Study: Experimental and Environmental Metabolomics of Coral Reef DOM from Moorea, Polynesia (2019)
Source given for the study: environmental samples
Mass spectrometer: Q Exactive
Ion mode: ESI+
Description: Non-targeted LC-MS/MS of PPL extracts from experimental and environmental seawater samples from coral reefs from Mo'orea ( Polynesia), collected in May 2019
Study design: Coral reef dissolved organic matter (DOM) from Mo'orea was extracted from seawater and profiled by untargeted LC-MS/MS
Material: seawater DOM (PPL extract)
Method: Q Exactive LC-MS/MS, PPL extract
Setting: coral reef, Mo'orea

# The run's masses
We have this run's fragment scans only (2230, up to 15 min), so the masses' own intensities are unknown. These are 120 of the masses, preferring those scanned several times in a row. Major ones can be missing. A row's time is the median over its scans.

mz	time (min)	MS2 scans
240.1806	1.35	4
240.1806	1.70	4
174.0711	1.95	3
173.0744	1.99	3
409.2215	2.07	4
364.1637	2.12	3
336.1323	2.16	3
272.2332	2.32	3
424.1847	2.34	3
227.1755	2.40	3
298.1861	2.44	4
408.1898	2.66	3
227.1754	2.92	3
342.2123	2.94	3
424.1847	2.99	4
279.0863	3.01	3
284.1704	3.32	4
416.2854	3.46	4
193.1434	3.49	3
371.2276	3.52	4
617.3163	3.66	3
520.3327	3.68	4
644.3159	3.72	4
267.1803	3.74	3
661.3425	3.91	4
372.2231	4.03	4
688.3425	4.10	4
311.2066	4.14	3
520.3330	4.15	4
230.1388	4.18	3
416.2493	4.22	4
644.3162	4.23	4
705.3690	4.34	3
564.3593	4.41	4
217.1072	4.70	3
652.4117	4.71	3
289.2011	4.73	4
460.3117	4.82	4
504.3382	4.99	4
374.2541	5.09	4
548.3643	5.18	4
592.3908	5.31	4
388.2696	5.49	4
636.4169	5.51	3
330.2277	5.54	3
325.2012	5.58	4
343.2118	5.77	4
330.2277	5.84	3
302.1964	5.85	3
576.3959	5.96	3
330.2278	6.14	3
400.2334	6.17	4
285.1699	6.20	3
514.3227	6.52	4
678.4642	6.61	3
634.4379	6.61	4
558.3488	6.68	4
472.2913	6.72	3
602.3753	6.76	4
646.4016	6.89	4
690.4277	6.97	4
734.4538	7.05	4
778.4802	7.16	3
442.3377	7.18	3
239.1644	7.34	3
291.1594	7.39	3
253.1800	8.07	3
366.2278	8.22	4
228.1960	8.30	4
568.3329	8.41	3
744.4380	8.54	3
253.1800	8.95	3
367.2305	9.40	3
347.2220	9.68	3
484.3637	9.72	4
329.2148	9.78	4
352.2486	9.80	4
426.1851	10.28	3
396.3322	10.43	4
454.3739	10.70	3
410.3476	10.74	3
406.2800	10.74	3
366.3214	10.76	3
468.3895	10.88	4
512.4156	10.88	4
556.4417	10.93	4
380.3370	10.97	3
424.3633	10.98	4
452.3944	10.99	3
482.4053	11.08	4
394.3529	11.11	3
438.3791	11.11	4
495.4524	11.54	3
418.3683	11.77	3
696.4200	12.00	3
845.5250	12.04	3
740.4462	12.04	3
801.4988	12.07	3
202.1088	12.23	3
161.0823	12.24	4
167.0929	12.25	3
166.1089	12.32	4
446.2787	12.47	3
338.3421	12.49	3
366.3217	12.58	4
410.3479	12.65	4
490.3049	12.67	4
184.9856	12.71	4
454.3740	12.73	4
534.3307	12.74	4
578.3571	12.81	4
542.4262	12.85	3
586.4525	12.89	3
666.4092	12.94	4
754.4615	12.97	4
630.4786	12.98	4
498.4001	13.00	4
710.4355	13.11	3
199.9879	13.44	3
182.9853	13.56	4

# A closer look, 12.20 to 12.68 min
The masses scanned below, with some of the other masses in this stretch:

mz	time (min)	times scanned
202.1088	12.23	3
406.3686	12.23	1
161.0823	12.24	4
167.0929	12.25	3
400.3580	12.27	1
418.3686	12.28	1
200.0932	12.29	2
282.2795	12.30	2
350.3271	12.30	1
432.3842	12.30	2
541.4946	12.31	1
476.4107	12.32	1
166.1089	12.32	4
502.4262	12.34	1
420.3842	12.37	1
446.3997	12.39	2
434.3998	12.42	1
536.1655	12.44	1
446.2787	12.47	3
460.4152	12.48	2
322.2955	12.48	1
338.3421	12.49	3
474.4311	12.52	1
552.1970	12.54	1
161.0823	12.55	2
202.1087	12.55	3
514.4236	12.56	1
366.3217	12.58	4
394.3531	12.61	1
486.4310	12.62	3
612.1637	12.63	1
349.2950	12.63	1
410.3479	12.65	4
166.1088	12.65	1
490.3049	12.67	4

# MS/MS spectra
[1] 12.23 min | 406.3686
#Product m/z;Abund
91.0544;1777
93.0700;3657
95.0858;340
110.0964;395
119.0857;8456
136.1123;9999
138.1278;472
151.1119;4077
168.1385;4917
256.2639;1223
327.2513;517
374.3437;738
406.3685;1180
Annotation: Composition C26H48NO2+; not identified further. (p = 0.98).
Annotated peaks: 91.0544 C7H7+ | 93.0700 C7H9+ | 119.0857 C9H11+ | 136.1123 C9H14N+ | 138.1278 C9H16N+ | 151.1119 C10H15O+ | 168.1385 C10H18NO+ | 256.2639 C16H34NO+ | 406.3685 C26H48NO2+ precursor

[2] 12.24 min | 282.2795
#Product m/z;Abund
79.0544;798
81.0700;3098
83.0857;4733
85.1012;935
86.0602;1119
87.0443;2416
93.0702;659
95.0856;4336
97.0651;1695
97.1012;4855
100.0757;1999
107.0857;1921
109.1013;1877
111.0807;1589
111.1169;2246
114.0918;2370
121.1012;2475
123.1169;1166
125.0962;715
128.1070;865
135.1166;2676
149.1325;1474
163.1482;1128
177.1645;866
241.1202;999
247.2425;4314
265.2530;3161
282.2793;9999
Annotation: A weak lead: FA 18:1 amide, C18H35NO, [M+H]+. (p = 0.63).
Annotated peaks: 79.0544 C6H7+ | 81.0700 C6H9+ | 83.0857 C6H11+ | 85.1012 C6H13+ | 86.0602 C4H8NO+ | 93.0702 C7H9+ | 95.0856 C7H11+ | 97.0651 C6H9O+ | 97.1012 C7H13+ | 100.0757 C5H10NO+ | 107.0857 C8H11+ | 109.1013 C8H13+ | 111.0807 C7H11O+ | 111.1169 C8H15+ | 114.0918 C6H12NO+ | 121.1012 C9H13+ | 123.1169 C9H15+ | 125.0962 C8H13O+ | 128.1070 C7H14NO+ | 135.1166 C10H15+ | 149.1325 C11H17+ | 247.2425 C18H31+ (loss of H2O + NH3) | 265.2530 C18H33O+ (loss of NH3) | 282.2793 C18H36NO+ precursor

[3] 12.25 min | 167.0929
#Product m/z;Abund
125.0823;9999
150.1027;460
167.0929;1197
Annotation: Ion C7H11N4O+, likely [M+H]+ of C7H10N4O; structure open. (p = 0.95). Likely class: Organonitrogen compounds.
Annotated peaks: 125.0823 C5H9N4+ (loss of C2H2O) | 167.0929 C7H11N4O+ precursor
Candidates for C7H10N4O [M+H]+, with the chance of each: CC(=O)Nc1nc(C)nc(C)n1 (in silico): 6% | CC(=O)Nc1nnc(C)c(C)n1 (in silico): 5% | N-[6-(methylamino)pyrimidin-4-yl]acetamide, CNc1cc(NC(C)=O)ncn1: 4% | not listed: 85%

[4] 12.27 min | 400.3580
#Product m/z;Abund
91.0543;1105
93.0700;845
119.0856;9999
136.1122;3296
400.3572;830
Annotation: Composition C27H46NO+; not identified further. (p = 1.00).
Annotated peaks: 91.0543 C7H7+ | 93.0700 C7H9+ | 119.0856 C9H11+ | 136.1122 C9H14N+ | 400.3572 C27H46NO+ precursor

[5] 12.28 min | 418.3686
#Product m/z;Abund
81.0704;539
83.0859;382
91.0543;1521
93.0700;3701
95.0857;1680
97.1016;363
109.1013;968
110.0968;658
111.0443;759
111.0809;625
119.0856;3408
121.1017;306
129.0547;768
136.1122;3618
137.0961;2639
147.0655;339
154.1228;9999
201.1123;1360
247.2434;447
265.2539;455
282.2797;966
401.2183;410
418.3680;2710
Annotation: Tentative composition C27H48NO2+. (p = 0.60).
Annotated peaks: 81.0704 C6H9+ | 91.0543 C7H7+ | 93.0700 C7H9+ | 95.0857 C7H11+ | 109.1013 C8H13+ | 110.0968 C7H12N+ | 111.0443 C6H7O2+ | 111.0809 C7H11O+ | 119.0856 C9H11+ | 136.1122 C9H14N+ | 137.0961 C9H13O+ | 154.1228 C9H16NO+ | 282.2797 C18H36NO+ | 418.3680 C27H48NO2+ precursor

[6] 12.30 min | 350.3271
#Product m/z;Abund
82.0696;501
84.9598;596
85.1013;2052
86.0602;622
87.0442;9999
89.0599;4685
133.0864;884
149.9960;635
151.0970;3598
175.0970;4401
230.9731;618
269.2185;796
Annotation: Ion C19H44NO4+, likely [M+NH4]+ of C19H40O4; structure open. (p = 0.93). Likely class: Organooxygen compounds.
Annotated peaks: 85.1013 C6H13+ | 87.0442 C4H7O2+ | 151.0970 C6H15O4+
Candidates for C19H40O4 [M+NH4]+, with the chance of each: 2-[2-(2-tridecoxyethoxy)ethoxy]ethanol, CCCCCCCCCCCCCOCCOCCOCCO: 45% | 2-[2-[2-(11-methyldodecoxy)ethoxy]ethoxy]ethanol, CC(C)CCCCCCCCCCOCCOCCOCCO: 4% | not listed: 51%

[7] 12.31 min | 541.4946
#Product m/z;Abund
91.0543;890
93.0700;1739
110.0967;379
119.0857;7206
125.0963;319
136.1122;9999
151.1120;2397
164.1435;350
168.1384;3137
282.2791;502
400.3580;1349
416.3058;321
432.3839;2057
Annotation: Ranked ion formulas (unconfirmed): C32H65N2O4+ 0.75. If C32H65N2O4+: assigned ions: 282.2791 C18H36NO+, 168.1384 C10H18NO+, 151.1120 C10H15O+, 136.1122 C9H14N+, 119.0857 C9H11+, 93.0700 C7H9+, 91.0543 C7H7+.

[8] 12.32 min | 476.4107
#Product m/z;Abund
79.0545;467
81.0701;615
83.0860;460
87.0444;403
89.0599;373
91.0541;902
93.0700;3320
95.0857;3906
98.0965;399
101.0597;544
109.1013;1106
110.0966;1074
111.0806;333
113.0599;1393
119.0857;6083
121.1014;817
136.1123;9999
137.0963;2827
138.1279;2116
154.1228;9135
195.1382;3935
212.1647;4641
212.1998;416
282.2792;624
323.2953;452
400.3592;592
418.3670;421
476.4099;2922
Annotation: Tentative composition C30H54NO3+. (p = 0.84).
Annotated peaks: 79.0545 C6H7+ | 81.0701 C6H9+ | 83.0860 C6H11+ | 87.0444 C4H7O2+ | 91.0541 C7H7+ | 93.0700 C7H9+ | 95.0857 C7H11+ | 101.0597 C5H9O2+ | 109.1013 C8H13+ | 110.0966 C7H12N+ | 113.0599 C6H9O2+ | 119.0857 C9H11+ | 121.1014 C9H13+ | 136.1123 C9H14N+ | 137.0963 C9H13O+ | 138.1279 C9H16N+ | 154.1228 C9H16NO+ | 195.1382 C12H19O2+ | 212.1647 C12H22NO2+ | 282.2792 C18H36NO+ | 323.2953 C21H39O2+ | 418.3670 C27H48NO2+ (loss of C3H6O) | 476.4099 C30H54NO3+ precursor

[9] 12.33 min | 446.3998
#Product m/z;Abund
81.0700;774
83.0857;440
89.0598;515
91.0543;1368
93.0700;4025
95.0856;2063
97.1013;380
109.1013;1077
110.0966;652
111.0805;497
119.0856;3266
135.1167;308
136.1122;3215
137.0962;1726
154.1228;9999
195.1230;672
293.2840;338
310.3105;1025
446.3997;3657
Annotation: Composition C29H52NO2+; not identified further. (p = 0.95).
Annotated peaks: 81.0700 C6H9+ | 83.0857 C6H11+ | 91.0543 C7H7+ | 93.0700 C7H9+ | 95.0856 C7H11+ | 109.1013 C8H13+ | 110.0966 C7H12N+ | 111.0805 C7H11O+ | 119.0856 C9H11+ | 136.1122 C9H14N+ | 137.0962 C9H13O+ | 154.1228 C9H16NO+ | 310.3105 C20H40NO+ | 446.3997 C29H52NO2+ precursor

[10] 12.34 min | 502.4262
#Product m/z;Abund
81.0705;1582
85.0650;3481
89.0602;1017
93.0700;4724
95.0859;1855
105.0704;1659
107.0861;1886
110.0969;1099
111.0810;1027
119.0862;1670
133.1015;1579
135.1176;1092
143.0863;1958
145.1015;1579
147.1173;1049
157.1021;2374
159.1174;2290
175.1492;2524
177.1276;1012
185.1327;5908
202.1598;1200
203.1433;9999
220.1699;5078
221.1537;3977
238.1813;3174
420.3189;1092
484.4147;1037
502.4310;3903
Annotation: Ion C32H56NO3+, likely [M+H]+ of C32H55NO3; structure open. (p = 0.75).
Annotated peaks: 81.0705 C6H9+ | 85.0650 C5H9O+ | 93.0700 C7H9+ | 95.0859 C7H11+ | 105.0704 C8H9+ | 107.0861 C8H11+ | 110.0969 C7H12N+ | 111.0810 C7H11O+ | 119.0862 C9H11+ | 135.1176 C10H15+ | 143.0863 C11H11+ | 145.1015 C11H13+ | 147.1173 C11H15+ | 157.1021 C12H13+ | 159.1174 C12H15+ | 175.1492 C13H19+ | 177.1276 C12H17O+ | 185.1327 C14H17+ | 202.1598 C14H20N+ | 203.1433 C14H19O+ | 220.1699 C14H22NO+ | 221.1537 C14H21O2+ | 238.1813 C14H24NO2+ | 484.4147 C32H54NO2+ (loss of H2O) | 502.4310 C32H56NO3+ precursor

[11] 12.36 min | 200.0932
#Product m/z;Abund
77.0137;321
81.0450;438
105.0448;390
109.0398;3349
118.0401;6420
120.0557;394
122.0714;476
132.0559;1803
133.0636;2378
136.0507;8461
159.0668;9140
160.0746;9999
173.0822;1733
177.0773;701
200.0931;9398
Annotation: Composition C10H10N5+; not identified further. (p = 0.93).
Annotated peaks: 81.0450 C4H5N2+ | 118.0401 C6H4N3+ (loss of C4H6N2) | 122.0714 C6H8N3+ (loss of C4H2N2) | 132.0559 C7H6N3+ (loss of C3H4N2) | 133.0636 C7H7N3+• | 159.0668 C8H7N4+ (loss of C2H3N) | 160.0746 C8H8N4+• | 173.0822 C9H9N4+ (loss of HCN) | 200.0931 C10H10N5+ precursor

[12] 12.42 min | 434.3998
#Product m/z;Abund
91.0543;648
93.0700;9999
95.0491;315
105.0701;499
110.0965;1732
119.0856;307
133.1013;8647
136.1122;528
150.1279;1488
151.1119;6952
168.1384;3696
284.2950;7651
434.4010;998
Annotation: Ion C28H52NO2+, likely [M+H]+ of C28H51NO2; structure open. (p = 0.75).
Annotated peaks: 91.0543 C7H7+ | 93.0700 C7H9+ | 105.0701 C8H9+ | 110.0965 C7H12N+ | 136.1122 C9H14N+ | 150.1279 C10H16N+ | 151.1119 C10H15O+ | 168.1384 C10H18NO+ | 284.2950 C18H38NO+ | 434.4010 C28H52NO2+ precursor

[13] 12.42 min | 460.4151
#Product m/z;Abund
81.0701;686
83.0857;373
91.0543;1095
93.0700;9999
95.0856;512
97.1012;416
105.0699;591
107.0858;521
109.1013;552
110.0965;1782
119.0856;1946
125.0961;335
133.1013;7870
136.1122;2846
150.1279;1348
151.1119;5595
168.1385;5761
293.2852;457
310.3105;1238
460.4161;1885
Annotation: Composition C30H54NO2+; not identified further. (p = 0.97).
Annotated peaks: 81.0701 C6H9+ | 91.0543 C7H7+ | 93.0700 C7H9+ | 95.0856 C7H11+ | 97.1012 C7H13+ | 105.0699 C8H9+ | 107.0858 C8H11+ | 109.1013 C8H13+ | 110.0965 C7H12N+ | 119.0856 C9H11+ | 136.1122 C9H14N+ | 150.1279 C10H16N+ | 151.1119 C10H15O+ | 168.1385 C10H18NO+ | 310.3105 C20H40NO+ | 460.4161 C30H54NO2+ precursor

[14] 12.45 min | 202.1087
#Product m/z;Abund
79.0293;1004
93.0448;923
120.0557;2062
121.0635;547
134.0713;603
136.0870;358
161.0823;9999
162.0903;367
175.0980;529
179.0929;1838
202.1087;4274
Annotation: Composition C10H12N5+; not identified further. (p = 0.99).
Annotated peaks: 79.0293 C4H3N2+ | 93.0448 C5H5N2+ | 120.0557 C6H6N3+ (loss of C4H6N2) | 134.0713 C7H8N3+ (loss of C3H4N2) | 161.0823 C8H9N4+ (loss of C2H3N) | 175.0980 C9H11N4+ (loss of HCN) | 202.1087 C10H12N5+ precursor

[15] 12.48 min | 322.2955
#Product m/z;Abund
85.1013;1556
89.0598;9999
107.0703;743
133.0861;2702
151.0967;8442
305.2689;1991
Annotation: [M+NH4]+ of C17H36O4; a weak lead is 2-[2-(2-undecoxyethoxy)ethoxy]ethanol, CCCCCCCCCCCOCCOCCOCCO or something close to it. (p = 0.69). Likely class: Organooxygen compounds.
Annotated peaks: 85.1013 C6H13+ | 107.0703 C4H11O3+ | 151.0967 C6H15O4+ | 305.2689 C17H37O4+ (loss of NH3)

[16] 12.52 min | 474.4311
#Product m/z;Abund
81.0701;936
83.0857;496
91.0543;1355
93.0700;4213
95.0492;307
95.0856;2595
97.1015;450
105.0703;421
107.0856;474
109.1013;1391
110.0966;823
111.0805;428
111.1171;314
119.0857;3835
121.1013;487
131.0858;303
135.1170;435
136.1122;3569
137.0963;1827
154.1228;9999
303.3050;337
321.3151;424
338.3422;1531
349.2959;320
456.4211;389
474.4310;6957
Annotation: Tentative composition C31H56NO2+. (p = 0.82).
Annotated peaks: 81.0701 C6H9+ | 83.0857 C6H11+ | 91.0543 C7H7+ | 93.0700 C7H9+ | 95.0856 C7H11+ | 97.1015 C7H13+ | 105.0703 C8H9+ | 107.0856 C8H11+ | 109.1013 C8H13+ | 110.0966 C7H12N+ | 111.0805 C7H11O+ | 119.0857 C9H11+ | 121.1013 C9H13+ | 135.1170 C10H15+ | 136.1122 C9H14N+ | 137.0963 C9H13O+ | 154.1228 C9H16NO+ | 321.3151 C22H41O+ | 338.3422 C22H44NO+ | 474.4310 C31H56NO2+ precursor

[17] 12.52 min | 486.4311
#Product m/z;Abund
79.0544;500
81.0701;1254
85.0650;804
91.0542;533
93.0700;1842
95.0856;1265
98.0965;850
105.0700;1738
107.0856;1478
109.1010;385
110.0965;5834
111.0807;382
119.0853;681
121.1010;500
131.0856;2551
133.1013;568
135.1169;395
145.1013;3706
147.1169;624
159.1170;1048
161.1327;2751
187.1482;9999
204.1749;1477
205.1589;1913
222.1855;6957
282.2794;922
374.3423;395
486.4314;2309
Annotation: Composition C32H56NO2+; not identified further. (p = 0.98).
Annotated peaks: 79.0544 C6H7+ | 81.0701 C6H9+ | 85.0650 C5H9O+ | 91.0542 C7H7+ | 93.0700 C7H9+ | 95.0856 C7H11+ | 98.0965 C6H12N+ | 105.0700 C8H9+ | 107.0856 C8H11+ | 110.0965 C7H12N+ | 119.0853 C9H11+ | 121.1010 C9H13+ | 131.0856 C10H11+ | 145.1013 C11H13+ | 147.1169 C11H15+ | 159.1170 C12H15+ | 161.1327 C12H17+ | 187.1482 C14H19+ | 204.1749 C14H22N+ | 205.1589 C14H21O+ | 222.1855 C14H24NO+ | 282.2794 C18H36NO+ | 486.4314 C32H56NO2+ precursor

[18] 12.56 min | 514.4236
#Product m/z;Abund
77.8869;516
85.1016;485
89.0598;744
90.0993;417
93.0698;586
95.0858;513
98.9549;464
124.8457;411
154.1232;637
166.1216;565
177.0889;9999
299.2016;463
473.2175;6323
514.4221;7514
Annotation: Tentative composition C31H57NNaO3+. This ion alone may not settle the call. (p = 0.76).
Annotated peaks: 85.1016 C6H13+ | 93.0698 C7H9+ | 95.0858 C7H11+ | 154.1232 C9H16NO+ | 177.0889 C9H14NaO2+ | 514.4221 C31H57NNaO3+ precursor

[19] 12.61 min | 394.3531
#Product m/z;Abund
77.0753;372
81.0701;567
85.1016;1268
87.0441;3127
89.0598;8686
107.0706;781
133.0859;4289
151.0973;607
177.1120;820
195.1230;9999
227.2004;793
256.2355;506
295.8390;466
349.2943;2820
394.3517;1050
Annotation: Ion C21H48NO5+, likely [M+NH4]+ of C21H44O5; structure open. (p = 0.95). Likely class: Organooxygen compounds.
Annotated peaks: 81.0701 C6H9+ | 85.1016 C6H13+ | 87.0441 C4H7O2+ | 107.0706 C4H11O3+ | 151.0973 C6H15O4+ | 195.1230 C8H19O5+ | 349.2943 C19H41O5+ (loss of C2H7N) | 394.3517 C21H48NO5+ precursor
Candidates for C21H44O5 [M+NH4]+, with the chance of each: 2-[2-[2-(2-tridecoxyethoxy)ethoxy]ethoxy]ethanol, CCCCCCCCCCCCCOCCOCCOCCOCCO: 13% | 2-[2-[2-(2-tridecan-7-yloxyethoxy)ethoxy]ethoxy]ethanol, CCCCCCC(CCCCCC)OCCOCCOCCOCCO: 6% | CCCCCCCCCCCC(C)OCCOCCOCCOCCO (in silico): 4% | not listed: 77%

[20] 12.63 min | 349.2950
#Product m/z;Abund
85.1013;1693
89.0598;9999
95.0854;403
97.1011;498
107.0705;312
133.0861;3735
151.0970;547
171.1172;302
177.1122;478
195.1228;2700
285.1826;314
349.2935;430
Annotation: Composition C19H41O5+; not identified further. (p = 1.00). Likely class: Organooxygen compounds.
Annotated peaks: 85.1013 C6H13+ | 95.0854 C7H11+ | 97.1011 C7H13+ | 151.0970 C6H15O4+ | 195.1228 C8H19O5+ | 349.2935 C19H41O5+ precursor

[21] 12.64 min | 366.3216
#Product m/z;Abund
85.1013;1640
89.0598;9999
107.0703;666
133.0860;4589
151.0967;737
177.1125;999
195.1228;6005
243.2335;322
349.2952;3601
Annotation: Ion C19H44NO5+, likely [M+NH4]+ of C19H40O5; structure open. (p = 0.99). Likely class: Organooxygen compounds.
Annotated peaks: 85.1013 C6H13+ | 107.0703 C4H11O3+ | 151.0967 C6H15O4+ | 195.1228 C8H19O5+ | 349.2952 C19H41O5+ (loss of NH3)
Candidates for C19H40O5 [M+NH4]+, with the chance of each: 2-[2-[2-(2-undecoxyethoxy)ethoxy]ethoxy]ethanol, CCCCCCCCCCCOCCOCCOCCOCCO: 49% | not listed: 51%

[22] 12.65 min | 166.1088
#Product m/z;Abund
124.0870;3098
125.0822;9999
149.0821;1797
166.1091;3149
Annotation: Composition C7H12N5+; not identified further. (p = 1.00).
Annotated peaks: 124.0870 C6H10N3+ (loss of CH2N2) | 125.0822 C5H9N4+ (loss of C2H3N) | 149.0821 C7H9N4+ (loss of NH3) | 166.1091 C7H12N5+ precursor

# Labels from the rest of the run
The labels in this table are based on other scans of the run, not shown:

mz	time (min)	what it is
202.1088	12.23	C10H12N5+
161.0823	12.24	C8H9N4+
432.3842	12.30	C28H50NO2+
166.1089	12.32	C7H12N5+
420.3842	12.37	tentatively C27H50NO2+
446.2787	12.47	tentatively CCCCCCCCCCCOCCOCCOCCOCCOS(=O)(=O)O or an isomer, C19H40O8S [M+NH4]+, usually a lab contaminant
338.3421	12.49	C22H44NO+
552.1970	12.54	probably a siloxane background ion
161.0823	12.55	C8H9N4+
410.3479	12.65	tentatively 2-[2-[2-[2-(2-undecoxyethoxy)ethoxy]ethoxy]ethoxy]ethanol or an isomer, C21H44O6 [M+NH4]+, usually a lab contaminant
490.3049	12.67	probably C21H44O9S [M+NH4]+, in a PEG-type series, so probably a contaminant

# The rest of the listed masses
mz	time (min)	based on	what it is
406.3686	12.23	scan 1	C26H48NO2+
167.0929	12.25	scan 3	probably C7H10N4O [M+H]+
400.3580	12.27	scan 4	C27H46NO+
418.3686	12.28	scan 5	tentatively C27H48NO2+
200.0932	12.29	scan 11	C10H10N5+
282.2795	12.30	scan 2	tentatively FA 18:1 amide, C18H35NO [M+H]+, usually a lab contaminant
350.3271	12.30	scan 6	probably C19H40O4 [M+NH4]+
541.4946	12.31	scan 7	not assigned
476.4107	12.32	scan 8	tentatively C30H54NO3+
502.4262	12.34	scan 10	probably C32H55NO3 [M+H]+
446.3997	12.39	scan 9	C29H52NO2+
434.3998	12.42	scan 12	probably C28H51NO2 [M+H]+
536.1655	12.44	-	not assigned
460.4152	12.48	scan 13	C30H54NO2+
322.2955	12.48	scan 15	tentatively 2-[2-(2-undecoxyethoxy)ethoxy]ethanol or an isomer, C17H36O4 [M+NH4]+, usually a lab contaminant
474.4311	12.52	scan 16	tentatively C31H56NO2+
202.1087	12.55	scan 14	C10H12N5+
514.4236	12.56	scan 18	tentatively C31H57NNaO3+
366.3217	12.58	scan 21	probably C19H40O5 [M+NH4]+, in a PEG-type series, so probably a contaminant
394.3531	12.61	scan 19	probably C21H44O5 [M+NH4]+
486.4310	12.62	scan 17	C32H56NO2+
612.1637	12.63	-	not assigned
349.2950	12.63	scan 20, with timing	probably [M+H]+ of the molecule that gives 366.3217 (C19H40O5), in a PEG-type series, so probably a contaminant
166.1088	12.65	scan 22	C7H12N5+

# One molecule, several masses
- At 12.58 min, 2 masses probably come from one molecule, C19H40O5, in a PEG-type series, so probably a contaminant: 366.3217 [M+NH4]+ and 349.2950 [M+H]+.